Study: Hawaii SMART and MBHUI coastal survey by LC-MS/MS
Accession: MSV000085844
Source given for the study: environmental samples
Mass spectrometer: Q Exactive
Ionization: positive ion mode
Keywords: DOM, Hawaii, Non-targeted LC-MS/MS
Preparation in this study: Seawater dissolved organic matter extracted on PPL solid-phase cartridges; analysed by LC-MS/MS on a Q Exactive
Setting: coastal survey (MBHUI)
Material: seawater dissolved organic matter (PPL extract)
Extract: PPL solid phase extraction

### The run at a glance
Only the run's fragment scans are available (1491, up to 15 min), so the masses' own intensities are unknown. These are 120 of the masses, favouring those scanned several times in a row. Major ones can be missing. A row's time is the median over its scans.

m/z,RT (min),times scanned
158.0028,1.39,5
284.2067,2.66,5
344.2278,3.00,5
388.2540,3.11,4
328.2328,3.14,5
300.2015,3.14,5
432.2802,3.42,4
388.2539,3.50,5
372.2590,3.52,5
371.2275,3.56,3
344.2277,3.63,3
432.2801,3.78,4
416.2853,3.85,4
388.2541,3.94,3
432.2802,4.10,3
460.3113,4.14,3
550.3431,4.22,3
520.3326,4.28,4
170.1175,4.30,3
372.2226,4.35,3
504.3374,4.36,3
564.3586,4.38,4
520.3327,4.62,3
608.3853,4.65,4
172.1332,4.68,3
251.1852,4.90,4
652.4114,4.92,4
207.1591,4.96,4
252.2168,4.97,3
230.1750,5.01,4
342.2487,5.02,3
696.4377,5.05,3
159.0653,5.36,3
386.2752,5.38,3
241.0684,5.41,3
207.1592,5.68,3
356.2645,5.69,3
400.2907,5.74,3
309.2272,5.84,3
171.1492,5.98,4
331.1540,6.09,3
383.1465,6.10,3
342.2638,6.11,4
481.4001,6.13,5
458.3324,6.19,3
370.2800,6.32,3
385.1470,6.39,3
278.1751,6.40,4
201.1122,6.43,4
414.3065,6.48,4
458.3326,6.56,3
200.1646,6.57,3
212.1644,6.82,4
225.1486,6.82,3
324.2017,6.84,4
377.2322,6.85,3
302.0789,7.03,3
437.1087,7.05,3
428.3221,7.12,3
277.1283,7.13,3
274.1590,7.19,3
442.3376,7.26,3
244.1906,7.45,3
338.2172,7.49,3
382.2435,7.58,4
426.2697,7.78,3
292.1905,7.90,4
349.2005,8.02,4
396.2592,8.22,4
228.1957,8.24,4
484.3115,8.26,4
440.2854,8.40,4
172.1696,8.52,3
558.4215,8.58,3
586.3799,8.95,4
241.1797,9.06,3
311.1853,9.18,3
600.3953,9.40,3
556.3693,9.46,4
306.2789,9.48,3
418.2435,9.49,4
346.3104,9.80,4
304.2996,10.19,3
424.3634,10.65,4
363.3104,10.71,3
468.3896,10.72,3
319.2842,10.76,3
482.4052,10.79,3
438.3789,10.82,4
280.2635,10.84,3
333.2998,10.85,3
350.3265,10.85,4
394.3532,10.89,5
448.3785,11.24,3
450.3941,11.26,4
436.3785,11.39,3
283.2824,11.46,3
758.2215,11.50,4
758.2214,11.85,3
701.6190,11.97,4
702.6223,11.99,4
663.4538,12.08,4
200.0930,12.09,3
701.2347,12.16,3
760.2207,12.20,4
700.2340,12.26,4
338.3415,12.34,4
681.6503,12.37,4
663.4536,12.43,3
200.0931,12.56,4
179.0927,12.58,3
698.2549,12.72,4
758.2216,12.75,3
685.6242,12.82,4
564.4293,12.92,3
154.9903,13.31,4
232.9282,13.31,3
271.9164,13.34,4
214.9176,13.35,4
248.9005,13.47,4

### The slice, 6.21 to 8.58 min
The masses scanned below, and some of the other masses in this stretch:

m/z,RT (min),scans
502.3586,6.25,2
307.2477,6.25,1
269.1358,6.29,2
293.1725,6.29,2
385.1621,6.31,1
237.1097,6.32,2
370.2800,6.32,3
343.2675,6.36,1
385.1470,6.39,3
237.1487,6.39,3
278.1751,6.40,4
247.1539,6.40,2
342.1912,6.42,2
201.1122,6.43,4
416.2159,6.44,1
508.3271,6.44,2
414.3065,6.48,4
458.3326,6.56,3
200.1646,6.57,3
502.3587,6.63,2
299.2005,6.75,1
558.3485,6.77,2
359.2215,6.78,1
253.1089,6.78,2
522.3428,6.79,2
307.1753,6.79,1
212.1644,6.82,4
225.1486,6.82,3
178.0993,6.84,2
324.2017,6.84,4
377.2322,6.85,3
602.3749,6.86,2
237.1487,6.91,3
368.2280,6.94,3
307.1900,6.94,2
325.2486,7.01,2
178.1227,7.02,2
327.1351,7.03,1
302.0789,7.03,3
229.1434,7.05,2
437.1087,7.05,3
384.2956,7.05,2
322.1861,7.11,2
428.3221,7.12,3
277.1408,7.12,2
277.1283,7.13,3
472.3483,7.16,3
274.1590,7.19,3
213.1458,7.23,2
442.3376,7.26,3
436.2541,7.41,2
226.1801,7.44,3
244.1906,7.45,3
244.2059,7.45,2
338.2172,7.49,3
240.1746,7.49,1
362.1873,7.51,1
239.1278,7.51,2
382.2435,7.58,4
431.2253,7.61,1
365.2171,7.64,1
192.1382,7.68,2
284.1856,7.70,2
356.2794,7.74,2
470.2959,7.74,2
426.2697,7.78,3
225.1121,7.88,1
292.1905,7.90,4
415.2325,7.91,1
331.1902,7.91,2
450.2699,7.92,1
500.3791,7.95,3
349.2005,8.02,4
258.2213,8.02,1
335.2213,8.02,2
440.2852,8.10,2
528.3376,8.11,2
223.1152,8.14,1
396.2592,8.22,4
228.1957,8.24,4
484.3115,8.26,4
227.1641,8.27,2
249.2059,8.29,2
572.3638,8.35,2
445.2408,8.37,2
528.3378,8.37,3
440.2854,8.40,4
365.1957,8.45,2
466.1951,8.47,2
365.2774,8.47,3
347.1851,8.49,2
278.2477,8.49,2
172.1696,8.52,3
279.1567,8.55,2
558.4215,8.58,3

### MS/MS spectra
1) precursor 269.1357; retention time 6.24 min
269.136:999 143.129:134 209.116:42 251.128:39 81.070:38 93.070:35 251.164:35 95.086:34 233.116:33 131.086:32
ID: Likely formula C12H22O5 ([M+Na]+, ion C12H22NaO5+). A better scan would help confirm this.
Peaks: 81.070 C6H9+ | 93.070 C7H9+ | 95.086 C7H11+ | 131.086 C10H11+ | 209.116 C10H18NaO3+ | 269.136 C12H22NaO5+ precursor

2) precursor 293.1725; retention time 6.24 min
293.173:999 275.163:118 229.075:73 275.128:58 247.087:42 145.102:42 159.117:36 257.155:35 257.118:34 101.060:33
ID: Likely formula C15H26O4 ([M+Na]+, ion C15H26NaO4+). A better scan would help confirm this.
Peaks: 101.060 C5H9O2+ | 145.102 C11H13+ | 159.117 C12H15+ | 275.163 C15H24NaO3+ | 293.173 C15H26NaO4+ precursor

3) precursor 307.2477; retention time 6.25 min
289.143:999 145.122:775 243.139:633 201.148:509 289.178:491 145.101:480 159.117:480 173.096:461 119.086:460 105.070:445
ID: Ion formula probably C16H35O5+. This spectrum alone may not be enough to confirm it.

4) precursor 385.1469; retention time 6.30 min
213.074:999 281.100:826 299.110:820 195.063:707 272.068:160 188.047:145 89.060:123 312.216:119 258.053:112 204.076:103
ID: Low-mass fragments fit 89.060 C4H9O2+. Formula candidates: C16H26NaO9+, score 0.35. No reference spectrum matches.

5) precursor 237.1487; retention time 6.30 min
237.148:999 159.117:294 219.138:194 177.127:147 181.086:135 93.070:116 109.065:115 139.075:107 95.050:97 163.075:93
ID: Likely formula C14H20O3 ([M+H]+, ion C14H21O3+).
Peaks: 93.070 C7H9+ | 95.050 C6H7O+ | 109.065 C7H9O+ | 139.075 C8H11O2+ | 159.117 C12H15+ | 163.075 C10H11O2+ | 177.127 C12H17O+ | 181.086 C10H13O3+ | 237.148 C14H21O3+ precursor

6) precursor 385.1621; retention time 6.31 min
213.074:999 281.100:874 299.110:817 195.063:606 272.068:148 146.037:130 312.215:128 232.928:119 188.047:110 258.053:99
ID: No formula scored well. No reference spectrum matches.

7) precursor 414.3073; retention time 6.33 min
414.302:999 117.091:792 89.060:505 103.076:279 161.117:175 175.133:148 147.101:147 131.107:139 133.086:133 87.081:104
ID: Low-mass fragments fit 133.086 C6H13O3+, 131.107 C7H15O2+, 117.091 C6H13O2+, 103.076 C5H11O2+, 89.060 C4H9O2+. No formula scored well. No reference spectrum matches.

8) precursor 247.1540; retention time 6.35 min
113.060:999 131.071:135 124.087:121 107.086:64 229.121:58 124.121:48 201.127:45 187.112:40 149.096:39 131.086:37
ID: Likely formula C12H22O5 ([M+H]+, ion C12H23O5+).
Peaks: 107.086 C8H11+ | 113.060 C6H9O2+ | 131.071 C6H11O3+

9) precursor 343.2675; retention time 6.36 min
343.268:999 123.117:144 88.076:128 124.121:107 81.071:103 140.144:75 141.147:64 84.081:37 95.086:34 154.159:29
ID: Ion formula probably C19H36NO4+. The selected precursor is its M+1 isotope peak.

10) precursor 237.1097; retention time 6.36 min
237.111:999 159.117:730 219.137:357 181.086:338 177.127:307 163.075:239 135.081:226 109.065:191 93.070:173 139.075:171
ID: Ion formula C11H18NaO4+; adduct and structure open. Another ion of the same compound would help confirm this.
Peaks: 93.070 C7H9+ | 109.065 C7H9O+ | 135.081 C9H11O+ | 139.075 C8H11O2+ | 163.075 C10H11O2+ | 181.086 C10H13O3+ | 237.111 C11H18NaO4+ precursor

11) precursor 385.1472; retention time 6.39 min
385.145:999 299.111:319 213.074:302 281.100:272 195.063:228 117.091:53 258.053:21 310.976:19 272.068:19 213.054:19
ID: Low-mass fragments fit 117.091 C6H13O2+. Formula candidates: C16H26NaO9+, score 0.33. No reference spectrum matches.

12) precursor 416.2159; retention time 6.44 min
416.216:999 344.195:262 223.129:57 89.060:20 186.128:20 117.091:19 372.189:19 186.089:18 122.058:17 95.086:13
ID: Low-mass fragments fit 117.091 C6H13O2+, 89.060 C4H9O2+. No formula scored well. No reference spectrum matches.

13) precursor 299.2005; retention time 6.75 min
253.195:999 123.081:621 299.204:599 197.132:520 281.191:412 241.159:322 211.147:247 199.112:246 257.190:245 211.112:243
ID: Mass differences fit H2O to 281.191, C2H2O to 257.190, CH2O2 to 253.195. Low-mass fragments fit 123.081 C8H11O+. No formula scored well. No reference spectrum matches.

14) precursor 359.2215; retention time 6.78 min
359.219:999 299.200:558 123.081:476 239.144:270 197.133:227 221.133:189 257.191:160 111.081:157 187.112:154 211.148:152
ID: Mass differences fit C2H4O2 to 299.200. Low-mass fragments fit 123.081 C8H11O+, 111.081 C7H11O+. No formula scored well. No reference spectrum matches.

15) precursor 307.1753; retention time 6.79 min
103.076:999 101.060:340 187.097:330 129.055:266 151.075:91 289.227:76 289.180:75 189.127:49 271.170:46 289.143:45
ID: Likely formula C14H26O7 ([M+H]+, ion C14H27O7+).
Peaks: 101.060 C5H9O2+ | 103.076 C5H11O2+ | 129.055 C6H9O3+ | 151.075 C9H11O2+ | 187.097 C9H15O4+

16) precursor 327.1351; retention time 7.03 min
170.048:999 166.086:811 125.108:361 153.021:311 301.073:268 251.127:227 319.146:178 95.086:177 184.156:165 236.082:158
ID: Likely metal adduct ion.

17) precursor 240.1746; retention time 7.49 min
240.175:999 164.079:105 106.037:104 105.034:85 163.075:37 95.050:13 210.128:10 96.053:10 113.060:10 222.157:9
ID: No formula scored well. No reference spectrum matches.

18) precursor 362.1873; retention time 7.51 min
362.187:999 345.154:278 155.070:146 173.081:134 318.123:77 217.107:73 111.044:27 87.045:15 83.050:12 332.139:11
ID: Low-mass fragments fit 155.070 C8H11O3+, 111.044 C6H7O2+, 87.045 C4H7O2+. No formula scored well. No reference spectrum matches.

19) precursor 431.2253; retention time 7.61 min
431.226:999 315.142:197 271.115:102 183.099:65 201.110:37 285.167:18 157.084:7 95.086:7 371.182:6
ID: Likely formula C19H36O9 ([M+Na]+, ion C19H36NaO9+).
Peaks: 183.099 C8H16NaO3+ | 201.110 C8H18NaO4+ | 271.115 C11H20NaO6+ | 285.167 C13H26NaO5+ | 315.142 C13H24NaO7+ | 431.226 C19H36NaO9+ precursor

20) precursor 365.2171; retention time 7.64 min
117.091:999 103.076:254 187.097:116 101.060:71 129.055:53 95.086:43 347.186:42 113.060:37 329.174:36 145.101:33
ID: Likely formula C17H32O8 ([M+H]+, ion C17H33O8+).
Peaks: 95.086 C7H11+ | 101.060 C5H9O2+ | 103.076 C5H11O2+ | 117.091 C6H13O2+ | 129.055 C6H9O3+ | 187.097 C9H15O4+

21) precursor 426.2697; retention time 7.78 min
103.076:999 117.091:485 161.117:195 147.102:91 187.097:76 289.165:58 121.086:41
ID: Likely formula C19H36O9 ([M+NH4]+, ion C19H40NO9+).
Peaks: 103.076 C5H11O2+ | 117.091 C6H13O2+ | 121.086 C5H13O3+ | 147.102 C7H15O3+ | 161.117 C8H17O3+ | 187.097 C9H15O4+

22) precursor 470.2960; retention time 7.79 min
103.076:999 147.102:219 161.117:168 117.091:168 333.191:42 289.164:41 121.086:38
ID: Likely formula C21H40O10 ([M+NH4]+, ion C21H44NO10+).
Peaks: 103.076 C5H11O2+ | 117.091 C6H13O2+ | 147.102 C7H15O3+ | 161.117 C8H17O3+

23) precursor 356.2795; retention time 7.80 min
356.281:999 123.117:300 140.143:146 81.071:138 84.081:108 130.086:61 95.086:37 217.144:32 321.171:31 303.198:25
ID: Likely formula C20H37NO4 ([M+H]+, ion C20H38NO4+).
Peaks: 81.071 C6H9+ | 84.081 C5H10N+ | 95.086 C7H11+ | 123.117 C9H15+ | 130.086 C6H12NO2+ | 140.143 C9H18N+ | 217.144 C11H21O4+ | 356.281 C20H38NO4+ precursor

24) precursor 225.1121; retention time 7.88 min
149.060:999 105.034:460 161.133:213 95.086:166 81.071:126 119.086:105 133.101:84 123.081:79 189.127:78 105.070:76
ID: Ion formula C12H17O4+; adduct and structure open.
Peaks: 81.071 C6H9+ | 95.086 C7H11+ | 105.034 C7H5O+ | 105.070 C8H9+ | 119.086 C9H11+ | 123.081 C8H11O+ | 133.101 C10H13+ | 149.060 C9H9O2+

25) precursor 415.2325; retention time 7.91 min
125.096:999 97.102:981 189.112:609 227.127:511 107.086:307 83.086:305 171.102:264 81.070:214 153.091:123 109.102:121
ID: Ion formula C21H35O8+; adduct and structure open.
Peaks: 81.070 C6H9+ | 83.086 C6H11+ | 97.102 C7H13+ | 107.086 C8H11+ | 109.102 C8H13+ | 125.096 C8H13O+ | 153.091 C9H13O2+ | 171.102 C9H15O3+ | 189.112 C9H17O4+

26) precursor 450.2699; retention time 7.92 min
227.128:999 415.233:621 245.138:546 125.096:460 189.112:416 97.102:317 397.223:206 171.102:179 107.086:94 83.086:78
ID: Ion formula probably C21H40NO9+.
Peaks: 83.086 C6H11+ | 97.102 C7H13+ | 107.086 C8H11+ | 125.096 C8H13O+ | 171.102 C9H15O3+ | 189.112 C9H17O4+ | 227.128 C12H19O4+ | 245.138 C12H21O5+ | 397.223 C21H33O7+ | 415.233 C21H35O8+

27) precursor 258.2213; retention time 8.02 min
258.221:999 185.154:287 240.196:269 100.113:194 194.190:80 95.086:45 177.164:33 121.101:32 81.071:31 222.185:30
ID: Low-mass fragments fit 121.101 C9H13+, 100.113 C6H14N+, 95.086 C7H11+, 81.071 C6H9+. No formula scored well. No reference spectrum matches.

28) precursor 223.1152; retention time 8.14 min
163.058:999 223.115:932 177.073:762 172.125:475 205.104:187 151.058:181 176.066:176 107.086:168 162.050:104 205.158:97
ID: Ion formula C13H19OS+; adduct and structure open.
Peaks: 107.086 C8H11+ | 151.058 C9H11S+ | 162.050 C10H10S+• | 163.058 C10H11S+ | 172.125 C13H16+• | 176.066 C11H12S+• | 177.073 C11H13S+ | 205.104 C13H17S+ | 223.115 C13H19OS+ precursor

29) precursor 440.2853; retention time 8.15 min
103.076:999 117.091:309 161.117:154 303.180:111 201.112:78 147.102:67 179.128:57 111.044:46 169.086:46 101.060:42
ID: Likely formula C20H38O9 ([M+NH4]+, ion C20H42NO9+).
Peaks: 101.060 C5H9O2+ | 103.076 C5H11O2+ | 111.044 C6H7O2+ | 117.091 C6H13O2+ | 147.102 C7H15O3+ | 161.117 C8H17O3+ | 169.086 C9H13O3+ | 179.128 C8H19O4+ | 201.112 C10H17O4+

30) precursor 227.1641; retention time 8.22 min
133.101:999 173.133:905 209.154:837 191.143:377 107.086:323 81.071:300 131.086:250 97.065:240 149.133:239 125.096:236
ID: Ion formula C13H23O3+; adduct and structure open.
Peaks: 81.071 C6H9+ | 97.065 C6H9O+ | 107.086 C8H11+ | 125.096 C8H13O+ | 131.086 C10H11+ | 133.101 C10H13+ | 149.133 C11H17+ | 173.133 C13H17+ | 191.143 C13H19O+ | 209.154 C13H21O2+

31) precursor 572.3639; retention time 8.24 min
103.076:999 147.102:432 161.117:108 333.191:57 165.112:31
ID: Likely formula C26H50O12 ([M+NH4]+, ion C26H54NO12+).
Peaks: 103.076 C5H11O2+ | 147.102 C7H15O3+ | 161.117 C8H17O3+
Candidates for C26H50O12 [M+NH4]+, with the chance of each: C#CCOCCOCCOCCOCCOCCOCCOCCOCCOCCOCCOCCOC (0.12) | not listed (0.88)

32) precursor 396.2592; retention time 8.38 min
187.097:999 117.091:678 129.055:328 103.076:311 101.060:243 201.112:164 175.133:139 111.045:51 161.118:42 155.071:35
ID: Likely formula C18H34O8 ([M+NH4]+, ion C18H38NO8+).
Peaks: 101.060 C5H9O2+ | 103.076 C5H11O2+ | 111.045 C6H7O2+ | 117.091 C6H13O2+ | 129.055 C6H9O3+ | 161.118 C8H17O3+ | 175.133 C9H19O3+ | 187.097 C9H15O4+ | 201.112 C10H17O4+

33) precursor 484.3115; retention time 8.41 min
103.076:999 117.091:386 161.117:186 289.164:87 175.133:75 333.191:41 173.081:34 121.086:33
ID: Likely formula C22H42O10 ([M+NH4]+, ion C22H46NO10+).
Peaks: 103.076 C5H11O2+ | 117.091 C6H13O2+ | 161.117 C8H17O3+ | 175.133 C9H19O3+

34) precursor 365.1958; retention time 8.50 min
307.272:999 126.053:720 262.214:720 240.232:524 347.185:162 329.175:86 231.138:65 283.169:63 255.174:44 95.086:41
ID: Ion formula probably C20H29O6+. A better scan would help confirm this.

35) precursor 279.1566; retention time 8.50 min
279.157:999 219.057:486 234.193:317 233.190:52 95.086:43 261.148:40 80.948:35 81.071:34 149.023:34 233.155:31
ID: Ion formula probably C14H24NaO4+.

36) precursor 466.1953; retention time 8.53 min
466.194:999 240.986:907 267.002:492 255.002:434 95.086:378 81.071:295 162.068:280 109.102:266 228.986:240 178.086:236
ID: Ion formula probably C24H37BrNO3+.
Peaks: 81.071 C6H9+ | 95.086 C7H11+ | 109.102 C8H13+ | 162.068 C10H10O2+• | 178.086 C10H12NO2+ | 228.986 C9H10BrO2+ | 240.986 C10H10BrO2+ | 255.002 C11H12BrO2+ | 267.002 C12H12BrO2+ | 466.194 C24H37BrNO3+ precursor

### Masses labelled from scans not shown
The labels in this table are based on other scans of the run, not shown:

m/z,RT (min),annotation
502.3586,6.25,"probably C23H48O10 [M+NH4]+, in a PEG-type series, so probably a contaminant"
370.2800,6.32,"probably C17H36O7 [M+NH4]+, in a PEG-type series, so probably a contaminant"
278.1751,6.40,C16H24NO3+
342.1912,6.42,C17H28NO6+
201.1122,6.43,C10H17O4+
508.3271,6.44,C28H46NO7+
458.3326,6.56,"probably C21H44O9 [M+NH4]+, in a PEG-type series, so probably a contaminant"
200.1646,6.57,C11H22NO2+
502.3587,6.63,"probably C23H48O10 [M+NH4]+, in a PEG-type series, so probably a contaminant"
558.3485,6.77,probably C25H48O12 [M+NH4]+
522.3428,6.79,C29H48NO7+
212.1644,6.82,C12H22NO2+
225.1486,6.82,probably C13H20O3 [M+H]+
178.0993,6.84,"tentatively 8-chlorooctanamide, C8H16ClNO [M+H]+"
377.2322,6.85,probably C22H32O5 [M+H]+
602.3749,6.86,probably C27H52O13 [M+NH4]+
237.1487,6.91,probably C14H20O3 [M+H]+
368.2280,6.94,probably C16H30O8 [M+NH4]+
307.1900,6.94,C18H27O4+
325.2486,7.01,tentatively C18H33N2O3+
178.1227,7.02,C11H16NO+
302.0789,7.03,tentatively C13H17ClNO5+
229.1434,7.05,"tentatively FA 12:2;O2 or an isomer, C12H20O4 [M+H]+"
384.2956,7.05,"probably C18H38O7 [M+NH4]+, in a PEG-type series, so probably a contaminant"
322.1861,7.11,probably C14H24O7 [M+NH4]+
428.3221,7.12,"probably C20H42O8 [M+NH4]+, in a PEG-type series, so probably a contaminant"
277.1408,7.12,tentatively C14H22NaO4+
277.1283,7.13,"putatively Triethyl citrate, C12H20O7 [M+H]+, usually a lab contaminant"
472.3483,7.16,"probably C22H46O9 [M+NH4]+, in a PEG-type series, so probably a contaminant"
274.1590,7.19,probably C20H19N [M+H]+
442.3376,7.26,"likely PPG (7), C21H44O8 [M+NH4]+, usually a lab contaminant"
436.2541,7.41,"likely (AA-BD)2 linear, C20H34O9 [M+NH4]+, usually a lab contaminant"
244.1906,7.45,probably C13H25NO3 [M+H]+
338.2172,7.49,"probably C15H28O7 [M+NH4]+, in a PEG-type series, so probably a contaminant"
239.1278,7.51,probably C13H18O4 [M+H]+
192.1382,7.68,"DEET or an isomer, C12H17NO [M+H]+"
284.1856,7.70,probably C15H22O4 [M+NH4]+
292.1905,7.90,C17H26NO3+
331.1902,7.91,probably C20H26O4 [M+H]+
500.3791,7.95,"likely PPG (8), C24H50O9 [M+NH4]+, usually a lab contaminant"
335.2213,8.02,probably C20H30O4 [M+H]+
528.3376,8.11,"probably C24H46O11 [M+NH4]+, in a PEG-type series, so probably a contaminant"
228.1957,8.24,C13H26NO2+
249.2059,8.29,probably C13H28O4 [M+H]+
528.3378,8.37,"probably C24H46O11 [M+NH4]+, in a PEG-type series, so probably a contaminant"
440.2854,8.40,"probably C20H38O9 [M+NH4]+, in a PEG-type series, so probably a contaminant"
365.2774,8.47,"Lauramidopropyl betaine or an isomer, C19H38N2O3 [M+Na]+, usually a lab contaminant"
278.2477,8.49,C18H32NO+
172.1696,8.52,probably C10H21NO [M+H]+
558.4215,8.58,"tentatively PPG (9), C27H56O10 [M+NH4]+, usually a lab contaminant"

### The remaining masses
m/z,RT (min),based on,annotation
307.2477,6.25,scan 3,tentatively C16H35O5+
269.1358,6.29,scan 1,probably C12H22O5 [M+Na]+
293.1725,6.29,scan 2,probably C15H26O4 [M+Na]+
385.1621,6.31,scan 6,unassigned
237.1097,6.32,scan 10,probably C11H18NaO4+
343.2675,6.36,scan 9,perhaps an isotope peak of C19H36NO4+
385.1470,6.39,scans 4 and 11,unassigned
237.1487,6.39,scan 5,probably C14H20O3 [M+H]+
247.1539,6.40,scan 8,probably C12H22O5 [M+H]+
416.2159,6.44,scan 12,unassigned
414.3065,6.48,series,"probably a PEG-type polymer or detergent, in a series with steps of C2H4O"
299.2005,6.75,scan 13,unassigned
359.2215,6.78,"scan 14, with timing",probably [M+H-H2O]+ of the molecule that gives 377.2322 (C22H32O5)
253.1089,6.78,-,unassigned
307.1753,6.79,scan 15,probably C14H26O7 [M+H]+
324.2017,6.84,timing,probably [M+NH4]+ of the molecule that gives 307.1753 (C14H26O7)
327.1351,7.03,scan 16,probably a metal adduct ion
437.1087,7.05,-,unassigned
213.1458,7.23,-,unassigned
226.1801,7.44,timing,probably [M+H-H2O]+ of the molecule that gives 244.1906 (C13H25NO3)
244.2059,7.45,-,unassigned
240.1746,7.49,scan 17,unassigned
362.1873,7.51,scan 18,unassigned
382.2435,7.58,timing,probably [M+NH4]+ of the molecule that gives 365.2171 (C17H32O8)
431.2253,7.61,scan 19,probably C19H36O9 [M+Na]+
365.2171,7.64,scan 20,probably C17H32O8 [M+H]+
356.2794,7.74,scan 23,probably C20H37NO4 [M+H]+
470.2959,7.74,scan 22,"probably C21H40O10 [M+NH4]+, in a PEG-type series, so probably a contaminant"
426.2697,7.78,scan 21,"probably C19H36O9 [M+NH4]+, in a PEG-type series, so probably a contaminant"
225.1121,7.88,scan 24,C12H17O4+
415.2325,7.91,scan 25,C21H35O8+
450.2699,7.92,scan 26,tentatively C21H40NO9+
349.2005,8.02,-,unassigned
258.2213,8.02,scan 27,unassigned
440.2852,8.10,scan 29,"probably C20H38O9 [M+NH4]+, in a PEG-type series, so probably a contaminant"
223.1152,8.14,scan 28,C13H19OS+
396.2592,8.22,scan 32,"probably C18H34O8 [M+NH4]+, in a PEG-type series, so probably a contaminant"
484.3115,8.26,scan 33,"probably C22H42O10 [M+NH4]+, in a PEG-type series, so probably a contaminant"
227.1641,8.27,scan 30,C13H23O3+
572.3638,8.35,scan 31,"probably C26H50O12 [M+NH4]+, in a PEG-type series, so probably a contaminant"
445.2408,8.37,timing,"probably [M+Na]+ of the molecule that gives 440.2854 (C20H38O9), in a PEG-type series, so probably a contaminant"
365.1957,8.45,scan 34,tentatively C20H29O6+
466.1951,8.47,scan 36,tentatively C24H37BrNO3+
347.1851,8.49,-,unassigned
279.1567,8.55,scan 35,tentatively C14H24NaO4+

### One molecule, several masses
- At 6.79 min, 2 masses probably come from one molecule, C14H26O7: 307.1753 [M+H]+ and 324.2017 [M+NH4]+.
- At 6.85 min, 2 masses probably come from one molecule, C22H32O5: 377.2322 [M+H]+ and 359.2215 [M+H-H2O]+.
- At 7.45 min, 2 masses probably come from one molecule, C13H25NO3: 244.1906 [M+H]+ and 226.1801 [M+H-H2O]+.
- At 7.64 min, 2 masses probably come from one molecule, C17H32O8: 365.2171 [M+H]+ and 382.2435 [M+NH4]+.
- At 8.40 min, 2 masses probably come from one molecule, C20H38O9, in a PEG-type series, so probably a contaminant: 440.2854 [M+NH4]+ and 445.2408 [M+Na]+.